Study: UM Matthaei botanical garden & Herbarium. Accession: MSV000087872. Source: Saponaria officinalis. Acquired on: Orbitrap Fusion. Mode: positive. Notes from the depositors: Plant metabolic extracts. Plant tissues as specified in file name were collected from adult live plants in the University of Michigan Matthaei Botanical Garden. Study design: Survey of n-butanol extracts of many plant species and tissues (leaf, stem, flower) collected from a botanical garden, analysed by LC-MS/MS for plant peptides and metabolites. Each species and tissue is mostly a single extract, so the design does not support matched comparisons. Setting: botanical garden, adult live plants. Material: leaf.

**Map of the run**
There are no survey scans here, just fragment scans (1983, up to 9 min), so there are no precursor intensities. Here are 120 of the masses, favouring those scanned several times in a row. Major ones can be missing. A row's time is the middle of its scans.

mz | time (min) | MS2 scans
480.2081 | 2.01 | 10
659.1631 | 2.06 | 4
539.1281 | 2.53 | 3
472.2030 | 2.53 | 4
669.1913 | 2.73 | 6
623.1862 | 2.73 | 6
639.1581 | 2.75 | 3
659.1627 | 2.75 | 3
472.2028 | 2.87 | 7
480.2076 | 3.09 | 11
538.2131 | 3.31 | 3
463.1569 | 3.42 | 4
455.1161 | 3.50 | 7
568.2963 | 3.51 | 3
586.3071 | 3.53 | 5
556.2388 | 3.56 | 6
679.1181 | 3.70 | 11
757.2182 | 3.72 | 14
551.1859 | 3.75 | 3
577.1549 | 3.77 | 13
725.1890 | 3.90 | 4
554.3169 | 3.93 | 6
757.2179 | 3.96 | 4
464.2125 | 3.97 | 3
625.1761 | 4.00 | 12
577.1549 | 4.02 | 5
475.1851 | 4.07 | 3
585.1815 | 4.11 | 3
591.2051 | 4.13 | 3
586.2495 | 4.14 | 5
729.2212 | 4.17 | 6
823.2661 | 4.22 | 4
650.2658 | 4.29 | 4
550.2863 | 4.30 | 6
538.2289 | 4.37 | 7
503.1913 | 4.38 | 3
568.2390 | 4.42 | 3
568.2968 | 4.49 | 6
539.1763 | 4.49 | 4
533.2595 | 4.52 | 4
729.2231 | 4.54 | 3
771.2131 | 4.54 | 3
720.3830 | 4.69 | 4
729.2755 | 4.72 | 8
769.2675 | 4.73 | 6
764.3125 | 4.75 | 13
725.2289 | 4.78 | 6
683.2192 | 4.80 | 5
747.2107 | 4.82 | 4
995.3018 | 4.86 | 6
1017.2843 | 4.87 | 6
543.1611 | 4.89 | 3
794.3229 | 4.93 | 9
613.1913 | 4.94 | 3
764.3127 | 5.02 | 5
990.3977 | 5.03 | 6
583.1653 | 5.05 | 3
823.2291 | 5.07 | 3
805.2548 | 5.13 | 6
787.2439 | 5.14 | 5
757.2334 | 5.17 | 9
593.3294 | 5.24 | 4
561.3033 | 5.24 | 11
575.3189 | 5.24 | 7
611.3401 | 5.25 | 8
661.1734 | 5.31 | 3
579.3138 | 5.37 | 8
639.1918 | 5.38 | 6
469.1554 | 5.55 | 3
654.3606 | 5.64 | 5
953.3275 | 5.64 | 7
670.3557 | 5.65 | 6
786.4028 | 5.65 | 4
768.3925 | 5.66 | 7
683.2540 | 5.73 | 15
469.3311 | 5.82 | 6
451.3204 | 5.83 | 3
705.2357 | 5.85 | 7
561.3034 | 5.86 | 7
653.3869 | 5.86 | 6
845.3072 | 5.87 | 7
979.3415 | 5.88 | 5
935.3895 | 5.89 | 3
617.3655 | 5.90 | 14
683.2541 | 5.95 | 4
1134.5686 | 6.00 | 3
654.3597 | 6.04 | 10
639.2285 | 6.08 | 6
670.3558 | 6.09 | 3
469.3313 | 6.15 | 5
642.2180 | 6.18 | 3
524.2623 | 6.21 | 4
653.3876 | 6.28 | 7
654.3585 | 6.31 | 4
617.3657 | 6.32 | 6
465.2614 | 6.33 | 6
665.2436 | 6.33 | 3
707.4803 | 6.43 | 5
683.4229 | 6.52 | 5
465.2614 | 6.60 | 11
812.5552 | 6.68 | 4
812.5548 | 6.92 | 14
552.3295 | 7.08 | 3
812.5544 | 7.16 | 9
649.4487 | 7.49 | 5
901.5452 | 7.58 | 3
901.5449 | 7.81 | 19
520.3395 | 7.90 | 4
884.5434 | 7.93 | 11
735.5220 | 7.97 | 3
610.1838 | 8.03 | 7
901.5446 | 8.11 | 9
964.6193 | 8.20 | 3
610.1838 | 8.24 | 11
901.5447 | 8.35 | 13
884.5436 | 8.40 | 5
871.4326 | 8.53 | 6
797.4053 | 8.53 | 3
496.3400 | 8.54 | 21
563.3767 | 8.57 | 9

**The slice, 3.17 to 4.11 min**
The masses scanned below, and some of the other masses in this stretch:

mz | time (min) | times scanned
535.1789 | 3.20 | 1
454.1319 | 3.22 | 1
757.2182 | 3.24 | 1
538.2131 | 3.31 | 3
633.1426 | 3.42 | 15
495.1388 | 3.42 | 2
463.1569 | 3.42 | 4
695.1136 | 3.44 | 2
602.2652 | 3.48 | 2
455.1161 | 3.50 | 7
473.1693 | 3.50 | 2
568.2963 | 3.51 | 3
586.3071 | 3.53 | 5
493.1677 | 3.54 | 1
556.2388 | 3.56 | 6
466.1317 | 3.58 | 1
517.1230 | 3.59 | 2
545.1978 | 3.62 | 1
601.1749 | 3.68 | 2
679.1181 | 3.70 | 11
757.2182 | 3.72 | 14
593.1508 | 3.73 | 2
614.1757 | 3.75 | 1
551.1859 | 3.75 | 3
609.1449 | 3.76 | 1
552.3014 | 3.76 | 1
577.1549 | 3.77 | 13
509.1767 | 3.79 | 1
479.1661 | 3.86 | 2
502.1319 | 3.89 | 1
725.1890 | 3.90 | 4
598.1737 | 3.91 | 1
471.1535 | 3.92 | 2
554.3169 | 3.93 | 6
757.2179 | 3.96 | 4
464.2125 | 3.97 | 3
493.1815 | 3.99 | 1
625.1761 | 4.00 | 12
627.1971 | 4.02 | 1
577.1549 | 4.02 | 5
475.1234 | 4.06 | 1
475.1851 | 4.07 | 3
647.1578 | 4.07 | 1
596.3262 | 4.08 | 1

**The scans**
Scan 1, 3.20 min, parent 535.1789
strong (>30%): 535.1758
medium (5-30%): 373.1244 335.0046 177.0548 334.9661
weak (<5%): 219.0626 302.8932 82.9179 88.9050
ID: Composition C24H32NaO12+; not identified further.

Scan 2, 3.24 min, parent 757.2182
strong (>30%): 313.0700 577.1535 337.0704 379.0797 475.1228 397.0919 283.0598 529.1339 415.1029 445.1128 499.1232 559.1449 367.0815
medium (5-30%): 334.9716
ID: Composition C33H41O20+; not identified further. Class: Flavonoids.
Assigned peaks: 577.1535: C27H29O14+; 559.1449: C27H27O13+; 529.1339: C26H25O12+; 499.1232: C25H23O11+; 475.1228: C23H23O11+; 445.1128: C22H21O10+; 415.1029: C21H19O9+; 397.0919: C21H17O8+; 367.0815: C20H15O7+; 337.0704: C19H13O6+; 313.0700: C17H13O6+; 283.0598: C16H11O5+

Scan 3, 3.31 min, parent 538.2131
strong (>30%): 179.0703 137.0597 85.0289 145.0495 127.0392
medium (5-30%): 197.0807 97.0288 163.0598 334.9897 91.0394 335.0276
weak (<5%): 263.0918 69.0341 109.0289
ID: Likely formula C22H32O14 ([M+NH4]+, ion C22H36NO14+).
Assigned peaks: 263.0918: C14H15O5+; 197.0807: C10H13O4+; 179.0703: C10H11O3+; 163.0598: C6H11O5+; 145.0495: C6H9O4+; 137.0597: C8H9O2+; 109.0289: C6H5O2+; 97.0288: C5H5O2+; 91.0394: C3H7O3+; 85.0289: C4H5O2+; 69.0341: C4H5O+

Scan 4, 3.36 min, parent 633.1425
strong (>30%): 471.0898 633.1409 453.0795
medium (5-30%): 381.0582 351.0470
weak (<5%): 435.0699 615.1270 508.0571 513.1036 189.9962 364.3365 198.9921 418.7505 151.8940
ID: Tentatively Lutonarin, O=c1cc(-c2ccc(O)c(O)c2)oc2cc(OC3OC(CO)C(O)C(O)C3O)c(C3OC(CO)C(O)C(O)C3O)c(O)c12 or a related isomer (C27H30O16, [M+Na]+). Class: Flavonoids.
Assigned peaks: 633.1409: precursor; 471.0898: C21H20NaO11+; 453.0795: C21H18NaO10+; 435.0699: C21H16NaO9+; 381.0582: C18H14NaO8+; 351.0470: C17H12NaO7+
Structure candidates for C27H30O16 [M+Na]+, most likely first: Lutonarin, O=c1cc(-c2ccc(O)c(O)c2)oc2cc(OC3OC(CO)C(O)C(O)C3O)c(C3OC(CO)C(O)C(O)C3O)c(O)c12 (20%); Meloside L, O=c1cc(-c2ccc(O)c(O)c2)oc2cc(O)c(C3OC(CO)C(O)C(O)C3OC3OC(CO)C(O)C(O)C3O)c(O)c12 (6%); 2''-O-Galactopyranosylorientin, O=c1cc(-c2ccc(O)c(O)c2)oc2c(C3OC(CO)C(O)C(O)C3OC3OC(CO)C(O)C(O)C3O)c(O)cc(O)c12 (4%); something else (70%)

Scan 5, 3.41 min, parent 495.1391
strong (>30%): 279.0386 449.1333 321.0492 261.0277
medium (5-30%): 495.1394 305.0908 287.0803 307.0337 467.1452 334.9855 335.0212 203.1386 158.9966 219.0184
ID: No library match. No confident formula. Precursor loses CO to 467.1452, CH2O2 to 449.1333.

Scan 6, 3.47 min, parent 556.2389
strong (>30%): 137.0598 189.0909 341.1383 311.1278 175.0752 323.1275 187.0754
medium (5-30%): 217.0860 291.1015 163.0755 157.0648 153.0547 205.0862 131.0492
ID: C26H34O12, [M+NH4]+, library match (level 2). SMILES COc1cc(C(O)C2COC(c3ccc(OC4OC(CO)C(O)C(O)C4O)c(OC)c3)C2CO)ccc1O Stereochemistry is not determined.
Assigned peaks: 291.1015: C19H15O3+; 217.0860: C13H13O3+; 205.0862: C12H13O3+; 189.0909: C12H13O2+; 187.0754: C12H11O2+; 175.0752: C11H11O2+; 163.0755: C10H11O2+; 157.0648: C11H9O+; 153.0547: C8H9O3+; 137.0598: C8H9O2+

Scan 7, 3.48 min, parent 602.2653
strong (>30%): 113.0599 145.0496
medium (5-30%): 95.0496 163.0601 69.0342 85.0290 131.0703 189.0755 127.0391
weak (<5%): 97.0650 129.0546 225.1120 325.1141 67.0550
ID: Likely formula C24H40O16 ([M+NH4]+, ion C24H44NO16+). Class: Organooxygen compounds.
Assigned peaks: 189.0755: C8H13O5+; 163.0601: C6H11O5+; 145.0496: C6H9O4+; 131.0703: C6H11O3+; 113.0599: C6H9O2+; 97.0650: C6H9O+; 95.0496: C6H7O+; 85.0290: C4H5O2+; 69.0342: C4H5O+

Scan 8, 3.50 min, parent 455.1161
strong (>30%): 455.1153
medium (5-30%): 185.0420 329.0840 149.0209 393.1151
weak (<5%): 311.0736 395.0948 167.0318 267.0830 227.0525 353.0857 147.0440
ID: Formula C18H24O12, ion [M+Na]+. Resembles Licoagroside B (Cc1occc(=O)c1OC1OC(COC(=O)CC(C)(O)CC(=O)O)C(O)C(O)C1O) but not peak for peak; possibly an isomer.
Assigned peaks: 455.1153: precursor; 395.0948: C16H20NaO10+ (loss of C2H4O2); 393.1151: C17H22NaO9+ (loss of CH2O3); 353.0857: C16H17O9+; 329.0840: C12H18NaO9+; 311.0736: C12H16NaO8+; 267.0830: C11H16NaO6+; 227.0525: C8H12NaO6+; 185.0420: C6H10NaO5+; 149.0209: C6H6NaO3+

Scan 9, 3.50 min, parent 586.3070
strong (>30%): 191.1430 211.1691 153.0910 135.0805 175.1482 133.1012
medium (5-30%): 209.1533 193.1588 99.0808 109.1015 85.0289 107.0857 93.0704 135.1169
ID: Likely formula C25H44O14 ([M+NH4]+, ion C25H48NO14+).
Assigned peaks: 211.1691: C13H23O2+; 209.1533: C13H21O2+; 193.1588: C13H21O+; 191.1430: C13H19O+; 175.1482: C13H19+; 153.0910: C9H13O2+; 135.1169: C10H15+; 135.0805: C9H11O+; 133.1012: C10H13+; 109.1015: C8H13+; 107.0857: C8H11+; 99.0808: C6H11O+; 93.0704: C7H9+; 85.0289: C4H5O2+

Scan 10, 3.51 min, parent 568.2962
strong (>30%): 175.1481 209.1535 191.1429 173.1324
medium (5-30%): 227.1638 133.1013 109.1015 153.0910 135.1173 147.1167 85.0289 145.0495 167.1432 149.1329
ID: Likely formula C25H42O13 ([M+NH4]+, ion C25H46NO13+).
Assigned peaks: 227.1638: C13H23O3+; 209.1535: C13H21O2+; 191.1429: C13H19O+; 175.1481: C13H19+; 173.1324: C13H17+; 167.1432: C11H19O+; 153.0910: C9H13O2+; 149.1329: C11H17+; 147.1167: C11H15+; 145.0495: C6H9O4+; 135.1173: C10H15+; 133.1013: C10H13+; 109.1015: C8H13+; 85.0289: C4H5O2+

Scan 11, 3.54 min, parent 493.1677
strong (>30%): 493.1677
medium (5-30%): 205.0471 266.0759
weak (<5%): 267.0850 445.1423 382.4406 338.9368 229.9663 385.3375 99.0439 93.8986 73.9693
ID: Likely formula C22H30O11 ([M+Na]+, ion C22H30NaO11+).
Assigned peaks: 493.1677: precursor; 266.0759: C11H15NaO6+•; 205.0471: C9H10NaO4+; 99.0439: C5H7O2+
Structure candidates for C22H30O11 [M+Na]+, most likely first: COc1cc(C(O)C(CO)Oc2c(OC)cc(C(O)C(O)CO)cc2OC)cc(OC)c1O (in silico) (18%); something else (82%)

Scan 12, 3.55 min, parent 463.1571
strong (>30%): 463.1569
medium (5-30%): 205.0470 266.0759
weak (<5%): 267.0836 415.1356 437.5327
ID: Tentatively COc1cc(C(O)C(CO)Oc2c(OC)cc(C(O)C(O)CO)cc2OC)ccc1O (C21H28O10, [M+Na]+).
Assigned peaks: 463.1569: precursor; 415.1356: C20H24NaO8+ (loss of CH4O2); 267.0836: C11H16NaO6+; 266.0759: C11H15NaO6+•; 205.0470: C9H10NaO4+
Structure candidates for C21H28O10 [M+Na]+, most likely first: COc1cc(C(O)C(CO)Oc2c(OC)cc(C(O)C(O)CO)cc2OC)ccc1O (61%); something else (39%)

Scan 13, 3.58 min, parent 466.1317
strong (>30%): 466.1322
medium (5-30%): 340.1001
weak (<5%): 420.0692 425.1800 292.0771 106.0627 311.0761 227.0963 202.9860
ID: Best ion formula, uncertain: C19H25NNaO11+. This ion alone may not settle the call.
Assigned peaks: 466.1322: precursor; 340.1001: C13H19NNaO8+; 311.0761: C14H15O8+; 106.0627: C5H9NNa+

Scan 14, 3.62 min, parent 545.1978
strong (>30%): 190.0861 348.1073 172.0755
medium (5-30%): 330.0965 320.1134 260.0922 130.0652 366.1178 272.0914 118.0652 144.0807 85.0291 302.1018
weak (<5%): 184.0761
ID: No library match. No confident formula. Small ions: 144.0807 C10H10N+, 130.0652 C9H8N+, 118.0652 C8H8N+.

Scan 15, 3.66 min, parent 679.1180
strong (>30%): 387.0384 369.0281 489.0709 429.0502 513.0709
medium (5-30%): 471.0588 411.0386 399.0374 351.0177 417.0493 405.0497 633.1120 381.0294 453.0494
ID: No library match. Ranked ion formulas (unconfirmed): C20H32NaO24+, score 0.25; C26H31O19S+, score 0.08.

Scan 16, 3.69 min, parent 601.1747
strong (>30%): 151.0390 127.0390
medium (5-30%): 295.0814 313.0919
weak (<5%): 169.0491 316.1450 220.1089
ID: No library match. Ranked ion formulas (unconfirmed): C26H33O16+, score 0.38.

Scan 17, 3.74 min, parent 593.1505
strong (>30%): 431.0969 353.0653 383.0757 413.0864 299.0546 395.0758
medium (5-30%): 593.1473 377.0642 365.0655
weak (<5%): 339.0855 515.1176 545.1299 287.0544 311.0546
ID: Composition C27H29O15+; not identified further.
Assigned peaks: 593.1473: precursor; 515.1176: C25H23O12+ (loss of C2H6O3); 431.0969: C21H19O10+; 413.0864: C21H17O9+; 395.0758: C21H15O8+; 383.0757: C20H15O8+; 365.0655: C20H13O7+; 353.0653: C19H13O7+; 339.0855: C19H15O6+; 299.0546: C16H11O6+

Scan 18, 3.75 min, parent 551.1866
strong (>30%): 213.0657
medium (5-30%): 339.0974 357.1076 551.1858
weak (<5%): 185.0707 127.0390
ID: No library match. Ranked ion formulas (unconfirmed): C25H31N2O12+, score 0.44; C17H35N4O14S+, score 0.10.

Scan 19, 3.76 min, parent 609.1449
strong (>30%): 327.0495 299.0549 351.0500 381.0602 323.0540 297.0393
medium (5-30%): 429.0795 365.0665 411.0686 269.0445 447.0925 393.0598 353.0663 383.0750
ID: Composition C27H29O16+; not identified further.
Assigned peaks: 447.0925: C21H19O11+; 383.0750: C20H15O8+; 381.0602: C20H13O8+; 365.0665: C20H13O7+; 353.0663: C19H13O7+; 351.0500: C19H11O7+; 327.0495: C17H11O7+; 323.0540: C18H11O6+; 299.0549: C16H11O6+; 297.0393: C16H9O6+; 269.0445: C15H9O5+

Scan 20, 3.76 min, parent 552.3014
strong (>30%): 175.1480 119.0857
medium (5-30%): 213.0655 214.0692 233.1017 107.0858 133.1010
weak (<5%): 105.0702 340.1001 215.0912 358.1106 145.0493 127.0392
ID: Likely formula C25H42O12 ([M+NH4]+, ion C25H46NO12+).
Assigned peaks: 233.1017: C10H17O6+; 215.0912: C10H15O5+; 175.1480: C13H19+; 133.1010: C10H13+; 119.0857: C9H11+; 107.0858: C8H11+; 105.0702: C8H9+
Structure candidates for C25H42O12 [M+NH4]+, most likely first: CC1=C(C=CC(C)OC2OC(CO)C(O)C(O)C2O)C(C)(C)CC(OC2OC(CO)C(O)C(O)C2O)C1 (17%); 3-hydroxy-beta-ionol 3-[glucosyl-(1->6)-glucoside], CC1=C(C=CC(C)O)C(C)(C)CC(OC2OC(COC3OC(CO)C(O)C(O)C3O)C(O)C(O)C2O)C1 (9%); something else (74%)

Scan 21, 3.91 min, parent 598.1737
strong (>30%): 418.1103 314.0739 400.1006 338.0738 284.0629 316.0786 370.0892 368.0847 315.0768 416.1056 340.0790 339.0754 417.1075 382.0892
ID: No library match. No confident formula. Precursor loses C6H12O6 to 418.1103.

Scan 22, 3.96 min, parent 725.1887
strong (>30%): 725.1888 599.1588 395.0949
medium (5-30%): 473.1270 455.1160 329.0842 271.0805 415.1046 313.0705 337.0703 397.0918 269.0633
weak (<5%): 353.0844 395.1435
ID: Likely formula C30H38O19 ([M+Na]+, ion C30H38NaO19+).
Assigned peaks: 725.1888: precursor; 599.1588: C24H32NaO16+; 473.1270: C18H26NaO13+; 455.1160: C18H24NaO12+; 415.1046: C12H24NaO14+; 397.0918: C21H17O8+; 395.1435: C30H19O+; 395.0949: C16H20NaO10+; 353.0844: C14H18NaO9+; 337.0703: C19H13O6+; 329.0842: C12H18NaO9+; 313.0705: C17H13O6+; 271.0805: C12H15O7+; 269.0633: C10H14NaO7+
Structure candidates for C30H38O19 [M+Na]+, most likely first: Cc1occc(=O)c1OC1OC(COC(=O)CC(C)(O)CC(=O)OCC2OC(Oc3c(C)occc3=O)C(O)C(O)C2O)C(O)C(O)C1O (in silico) (16%); something else (84%)

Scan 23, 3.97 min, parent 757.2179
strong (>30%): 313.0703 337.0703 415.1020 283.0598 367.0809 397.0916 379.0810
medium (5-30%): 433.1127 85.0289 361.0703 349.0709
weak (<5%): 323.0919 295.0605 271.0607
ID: Composition C33H41O20+; not identified further.
Assigned peaks: 433.1127: C21H21O10+; 415.1020: C21H19O9+; 397.0916: C21H17O8+; 379.0810: C21H15O7+; 367.0809: C20H15O7+; 361.0703: C21H13O6+; 349.0709: C20H13O6+; 337.0703: C19H13O6+; 323.0919: C19H15O5+; 313.0703: C17H13O6+; 295.0605: C17H11O5+; 283.0598: C16H11O5+; 271.0607: C15H11O5+; 85.0289: C4H5O2+

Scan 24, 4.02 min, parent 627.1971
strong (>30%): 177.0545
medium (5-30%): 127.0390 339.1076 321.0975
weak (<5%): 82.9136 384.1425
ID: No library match. Ranked ion formulas (unconfirmed): C34H31N2O10+, score 0.21.

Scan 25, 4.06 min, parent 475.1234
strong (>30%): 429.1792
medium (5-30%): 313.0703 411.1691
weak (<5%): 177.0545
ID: Composition C23H23O11+; not identified further. A better scan would help confirm this. Much of the strong signal is not assigned to this ion.

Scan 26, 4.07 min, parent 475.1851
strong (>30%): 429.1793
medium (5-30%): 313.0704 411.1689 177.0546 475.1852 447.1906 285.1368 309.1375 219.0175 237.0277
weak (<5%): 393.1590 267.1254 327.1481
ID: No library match. No confident formula. Precursor loses CO to 447.1906, CH2O2 to 429.1793, CH2O2 + H2O to 411.1689.

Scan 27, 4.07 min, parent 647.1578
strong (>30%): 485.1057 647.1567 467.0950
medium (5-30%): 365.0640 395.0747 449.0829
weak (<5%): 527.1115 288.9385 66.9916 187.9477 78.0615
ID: Likely formula C28H32O16 ([M+Na]+, ion C28H32NaO16+).
Assigned peaks: 647.1567: precursor; 485.1057: C22H22NaO11+; 467.0950: C22H20NaO10+; 449.0829: C22H18NaO9+; 395.0747: C19H16NaO8+; 365.0640: C18H14NaO7+
Structure candidates for C28H32O16 [M+Na]+, most likely first: 7-O-glucosylisoscoparin, COc1cc(-c2cc(=O)c3c(O)c(C4OC(CO)C(O)C(O)C4O)c(OC4OC(CO)C(O)C(O)C4O)cc3o2)ccc1O (10%); Isoscoparin 2''-O-glucoside, COc1cc(-c2cc(=O)c3c(O)c(C4OC(CO)C(O)C(O)C4OC4OC(CO)C(O)C(O)C4O)c(O)cc3o2)ccc1O (3%); something else (87%)

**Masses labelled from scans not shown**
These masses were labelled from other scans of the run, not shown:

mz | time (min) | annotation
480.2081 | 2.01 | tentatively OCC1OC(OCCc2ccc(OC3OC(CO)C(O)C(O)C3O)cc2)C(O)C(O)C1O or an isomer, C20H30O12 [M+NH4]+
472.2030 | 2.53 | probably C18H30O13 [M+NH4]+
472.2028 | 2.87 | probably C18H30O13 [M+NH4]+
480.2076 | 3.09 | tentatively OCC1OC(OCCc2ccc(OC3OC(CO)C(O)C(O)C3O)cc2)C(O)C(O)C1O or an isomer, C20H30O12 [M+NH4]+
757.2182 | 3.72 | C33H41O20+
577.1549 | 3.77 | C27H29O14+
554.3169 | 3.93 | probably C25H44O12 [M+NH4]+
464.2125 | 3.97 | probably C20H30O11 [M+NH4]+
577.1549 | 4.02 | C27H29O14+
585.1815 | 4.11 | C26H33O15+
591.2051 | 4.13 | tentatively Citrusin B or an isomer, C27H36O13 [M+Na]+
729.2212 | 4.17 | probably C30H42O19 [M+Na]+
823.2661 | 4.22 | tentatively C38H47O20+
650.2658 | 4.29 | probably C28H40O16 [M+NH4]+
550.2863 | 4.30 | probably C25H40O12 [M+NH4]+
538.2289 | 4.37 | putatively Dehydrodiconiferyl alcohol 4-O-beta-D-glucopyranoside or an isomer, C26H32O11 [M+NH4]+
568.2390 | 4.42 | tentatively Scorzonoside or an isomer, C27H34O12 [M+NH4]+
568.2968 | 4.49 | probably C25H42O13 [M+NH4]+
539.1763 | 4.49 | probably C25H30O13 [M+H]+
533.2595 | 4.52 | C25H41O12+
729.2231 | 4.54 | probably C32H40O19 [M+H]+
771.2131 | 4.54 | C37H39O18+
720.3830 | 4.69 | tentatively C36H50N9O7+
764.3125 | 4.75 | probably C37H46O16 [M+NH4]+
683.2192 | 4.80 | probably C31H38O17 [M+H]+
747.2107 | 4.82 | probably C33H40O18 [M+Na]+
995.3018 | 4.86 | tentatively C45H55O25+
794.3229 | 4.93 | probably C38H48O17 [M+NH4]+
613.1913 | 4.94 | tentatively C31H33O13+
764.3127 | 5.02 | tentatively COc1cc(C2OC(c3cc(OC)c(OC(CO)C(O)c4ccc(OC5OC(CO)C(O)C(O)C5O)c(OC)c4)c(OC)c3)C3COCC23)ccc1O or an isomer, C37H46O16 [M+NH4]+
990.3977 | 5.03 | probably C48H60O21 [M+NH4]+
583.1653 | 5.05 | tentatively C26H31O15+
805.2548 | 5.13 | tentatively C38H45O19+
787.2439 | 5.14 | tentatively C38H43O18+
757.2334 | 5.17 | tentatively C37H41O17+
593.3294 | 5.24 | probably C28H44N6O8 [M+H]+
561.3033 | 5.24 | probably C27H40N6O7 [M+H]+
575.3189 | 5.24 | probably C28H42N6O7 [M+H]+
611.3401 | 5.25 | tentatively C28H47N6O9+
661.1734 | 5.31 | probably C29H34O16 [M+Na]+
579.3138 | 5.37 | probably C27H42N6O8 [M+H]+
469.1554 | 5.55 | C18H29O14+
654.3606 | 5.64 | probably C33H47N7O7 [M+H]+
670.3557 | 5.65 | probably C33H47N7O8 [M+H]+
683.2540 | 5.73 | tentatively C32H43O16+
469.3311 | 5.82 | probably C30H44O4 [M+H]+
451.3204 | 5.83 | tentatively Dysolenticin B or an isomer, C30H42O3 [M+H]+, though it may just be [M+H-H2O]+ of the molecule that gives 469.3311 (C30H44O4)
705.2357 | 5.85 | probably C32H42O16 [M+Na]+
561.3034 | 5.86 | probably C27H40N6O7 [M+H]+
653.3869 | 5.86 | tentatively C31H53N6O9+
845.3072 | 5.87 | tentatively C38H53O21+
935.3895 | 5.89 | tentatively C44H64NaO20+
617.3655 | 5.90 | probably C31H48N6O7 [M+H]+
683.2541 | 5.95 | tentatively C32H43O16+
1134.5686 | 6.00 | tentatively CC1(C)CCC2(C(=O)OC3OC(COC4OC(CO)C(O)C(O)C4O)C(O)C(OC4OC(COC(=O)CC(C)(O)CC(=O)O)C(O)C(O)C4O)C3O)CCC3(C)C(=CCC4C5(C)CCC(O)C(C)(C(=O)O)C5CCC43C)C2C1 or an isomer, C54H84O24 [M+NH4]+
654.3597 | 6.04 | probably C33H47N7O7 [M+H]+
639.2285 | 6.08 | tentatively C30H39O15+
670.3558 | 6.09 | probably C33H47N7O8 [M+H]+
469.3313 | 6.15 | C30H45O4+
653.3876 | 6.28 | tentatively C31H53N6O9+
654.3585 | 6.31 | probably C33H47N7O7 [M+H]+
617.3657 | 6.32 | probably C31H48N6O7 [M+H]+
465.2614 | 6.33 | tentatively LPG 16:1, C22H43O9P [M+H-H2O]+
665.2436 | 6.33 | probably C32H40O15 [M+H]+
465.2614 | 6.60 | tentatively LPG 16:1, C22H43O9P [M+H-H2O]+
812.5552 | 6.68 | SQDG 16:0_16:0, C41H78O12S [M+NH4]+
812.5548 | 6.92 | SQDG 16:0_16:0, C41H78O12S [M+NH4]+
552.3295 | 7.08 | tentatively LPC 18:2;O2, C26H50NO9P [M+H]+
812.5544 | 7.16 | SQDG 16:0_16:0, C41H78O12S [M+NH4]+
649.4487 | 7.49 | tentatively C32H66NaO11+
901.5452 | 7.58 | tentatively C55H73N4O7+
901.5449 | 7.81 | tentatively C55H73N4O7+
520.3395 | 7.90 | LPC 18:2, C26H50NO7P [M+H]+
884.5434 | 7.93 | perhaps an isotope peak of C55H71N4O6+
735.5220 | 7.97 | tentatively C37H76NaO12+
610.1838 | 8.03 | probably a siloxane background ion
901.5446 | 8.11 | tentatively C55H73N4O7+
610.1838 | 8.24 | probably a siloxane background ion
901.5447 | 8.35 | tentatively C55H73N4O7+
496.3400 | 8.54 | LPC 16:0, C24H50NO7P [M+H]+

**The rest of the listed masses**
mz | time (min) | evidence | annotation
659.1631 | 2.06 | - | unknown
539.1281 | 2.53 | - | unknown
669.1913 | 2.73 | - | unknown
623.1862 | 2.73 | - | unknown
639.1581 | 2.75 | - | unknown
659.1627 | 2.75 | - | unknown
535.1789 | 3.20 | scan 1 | probably C24H32NaO12+
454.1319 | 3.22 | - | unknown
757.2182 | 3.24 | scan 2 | C33H41O20+
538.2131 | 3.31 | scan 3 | probably C22H32O14 [M+NH4]+
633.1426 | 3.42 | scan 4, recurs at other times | tentatively Lutonarin or an isomer, C27H30O16 [M+Na]+ (perhaps background, or a peak's tail)
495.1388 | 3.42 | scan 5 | unknown
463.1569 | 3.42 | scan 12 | tentatively COc1cc(C(O)C(CO)Oc2c(OC)cc(C(O)C(O)CO)cc2OC)ccc1O, C21H28O10 [M+Na]+
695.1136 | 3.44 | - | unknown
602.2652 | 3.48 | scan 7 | probably C24H40O16 [M+NH4]+
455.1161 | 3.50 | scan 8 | tentatively Licoagroside B or an isomer, C18H24O12 [M+Na]+
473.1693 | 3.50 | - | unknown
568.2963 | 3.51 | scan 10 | probably C25H42O13 [M+NH4]+
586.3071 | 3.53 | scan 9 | probably C25H44O14 [M+NH4]+
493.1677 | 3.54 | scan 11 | probably C22H30O11 [M+Na]+
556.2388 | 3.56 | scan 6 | putatively COc1cc(C(O)C2COC(c3ccc(OC4OC(CO)C(O)C(O)C4O)c(OC)c3)C2CO)ccc1O or an isomer, C26H34O12 [M+NH4]+
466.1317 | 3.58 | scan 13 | tentatively C19H25NNaO11+
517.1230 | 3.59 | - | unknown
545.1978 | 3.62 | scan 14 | unknown
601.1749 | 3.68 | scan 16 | unknown
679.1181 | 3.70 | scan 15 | unknown
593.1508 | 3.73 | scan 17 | C27H29O15+
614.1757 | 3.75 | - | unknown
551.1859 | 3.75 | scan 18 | unknown
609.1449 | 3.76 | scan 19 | C27H29O16+
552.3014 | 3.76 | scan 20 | probably C25H42O12 [M+NH4]+
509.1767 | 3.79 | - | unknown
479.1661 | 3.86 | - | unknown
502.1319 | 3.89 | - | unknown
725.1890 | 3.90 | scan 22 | probably C30H38O19 [M+Na]+
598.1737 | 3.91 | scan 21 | unknown
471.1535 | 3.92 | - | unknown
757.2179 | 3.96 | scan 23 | C33H41O20+
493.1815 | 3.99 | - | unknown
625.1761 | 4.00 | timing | probably [M+H]+ of the molecule that gives 647.1578 (C28H32O16)
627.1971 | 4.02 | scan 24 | unknown
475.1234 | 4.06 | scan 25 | probably C23H23O11+ (the spectrum may be mixed)
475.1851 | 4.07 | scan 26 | unknown
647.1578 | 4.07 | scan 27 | probably C28H32O16 [M+Na]+
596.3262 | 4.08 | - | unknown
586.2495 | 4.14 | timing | probably [M+NH4]+ of the molecule that gives 591.2051 (tentatively Citrusin B or an isomer)
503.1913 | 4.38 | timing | probably [M+H-H2O]+ of the molecule that gives 538.2289 (C26H32O11)
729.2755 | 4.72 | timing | probably [M+H-H2O]+ of the molecule that gives 764.3125 (C37H46O16)
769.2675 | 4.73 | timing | probably [M+Na]+ of the molecule that gives 764.3125 (C37H46O16)
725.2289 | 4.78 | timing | probably [M+H]+ of the molecule that gives 747.2107 (C33H40O18)
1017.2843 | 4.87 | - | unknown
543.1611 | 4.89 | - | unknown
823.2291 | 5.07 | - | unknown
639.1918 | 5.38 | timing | probably [M+H]+ of the molecule that gives 661.1734 (C29H34O16)
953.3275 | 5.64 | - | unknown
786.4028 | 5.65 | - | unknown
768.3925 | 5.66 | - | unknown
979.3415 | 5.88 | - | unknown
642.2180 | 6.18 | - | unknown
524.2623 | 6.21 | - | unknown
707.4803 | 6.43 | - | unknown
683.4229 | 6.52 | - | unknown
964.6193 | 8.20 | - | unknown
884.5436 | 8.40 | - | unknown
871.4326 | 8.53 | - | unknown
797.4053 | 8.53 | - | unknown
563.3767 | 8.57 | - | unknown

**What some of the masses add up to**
- At 4.07 min, 2 masses probably come from one molecule, C28H32O16: 647.1578 [M+Na]+ and 625.1761 [M+H]+.
- At 4.13 min, 2 masses probably come from one molecule, tentatively Citrusin B or an isomer (C27H36O13): 591.2051 [M+Na]+ and 586.2495 [M+NH4]+.
- At 4.37 min, 2 masses probably come from one molecule, putatively Dehydrodiconiferyl alcohol 4-O-beta-D-glucopyranoside or an isomer (C26H32O11): 538.2289 [M+NH4]+ and 503.1913 [M+H-H2O]+.
- At 4.75 min, 3 masses probably come from one molecule, C37H46O16: 764.3125 [M+NH4]+, 769.2675 [M+Na]+ and 729.2755 [M+H-H2O]+.
- At 4.82 min, 2 masses probably come from one molecule, C33H40O18: 747.2107 [M+Na]+ and 725.2289 [M+H]+.
- At 5.31 min, 2 masses probably come from one molecule, C29H34O16: 661.1734 [M+Na]+ and 639.1918 [M+H]+.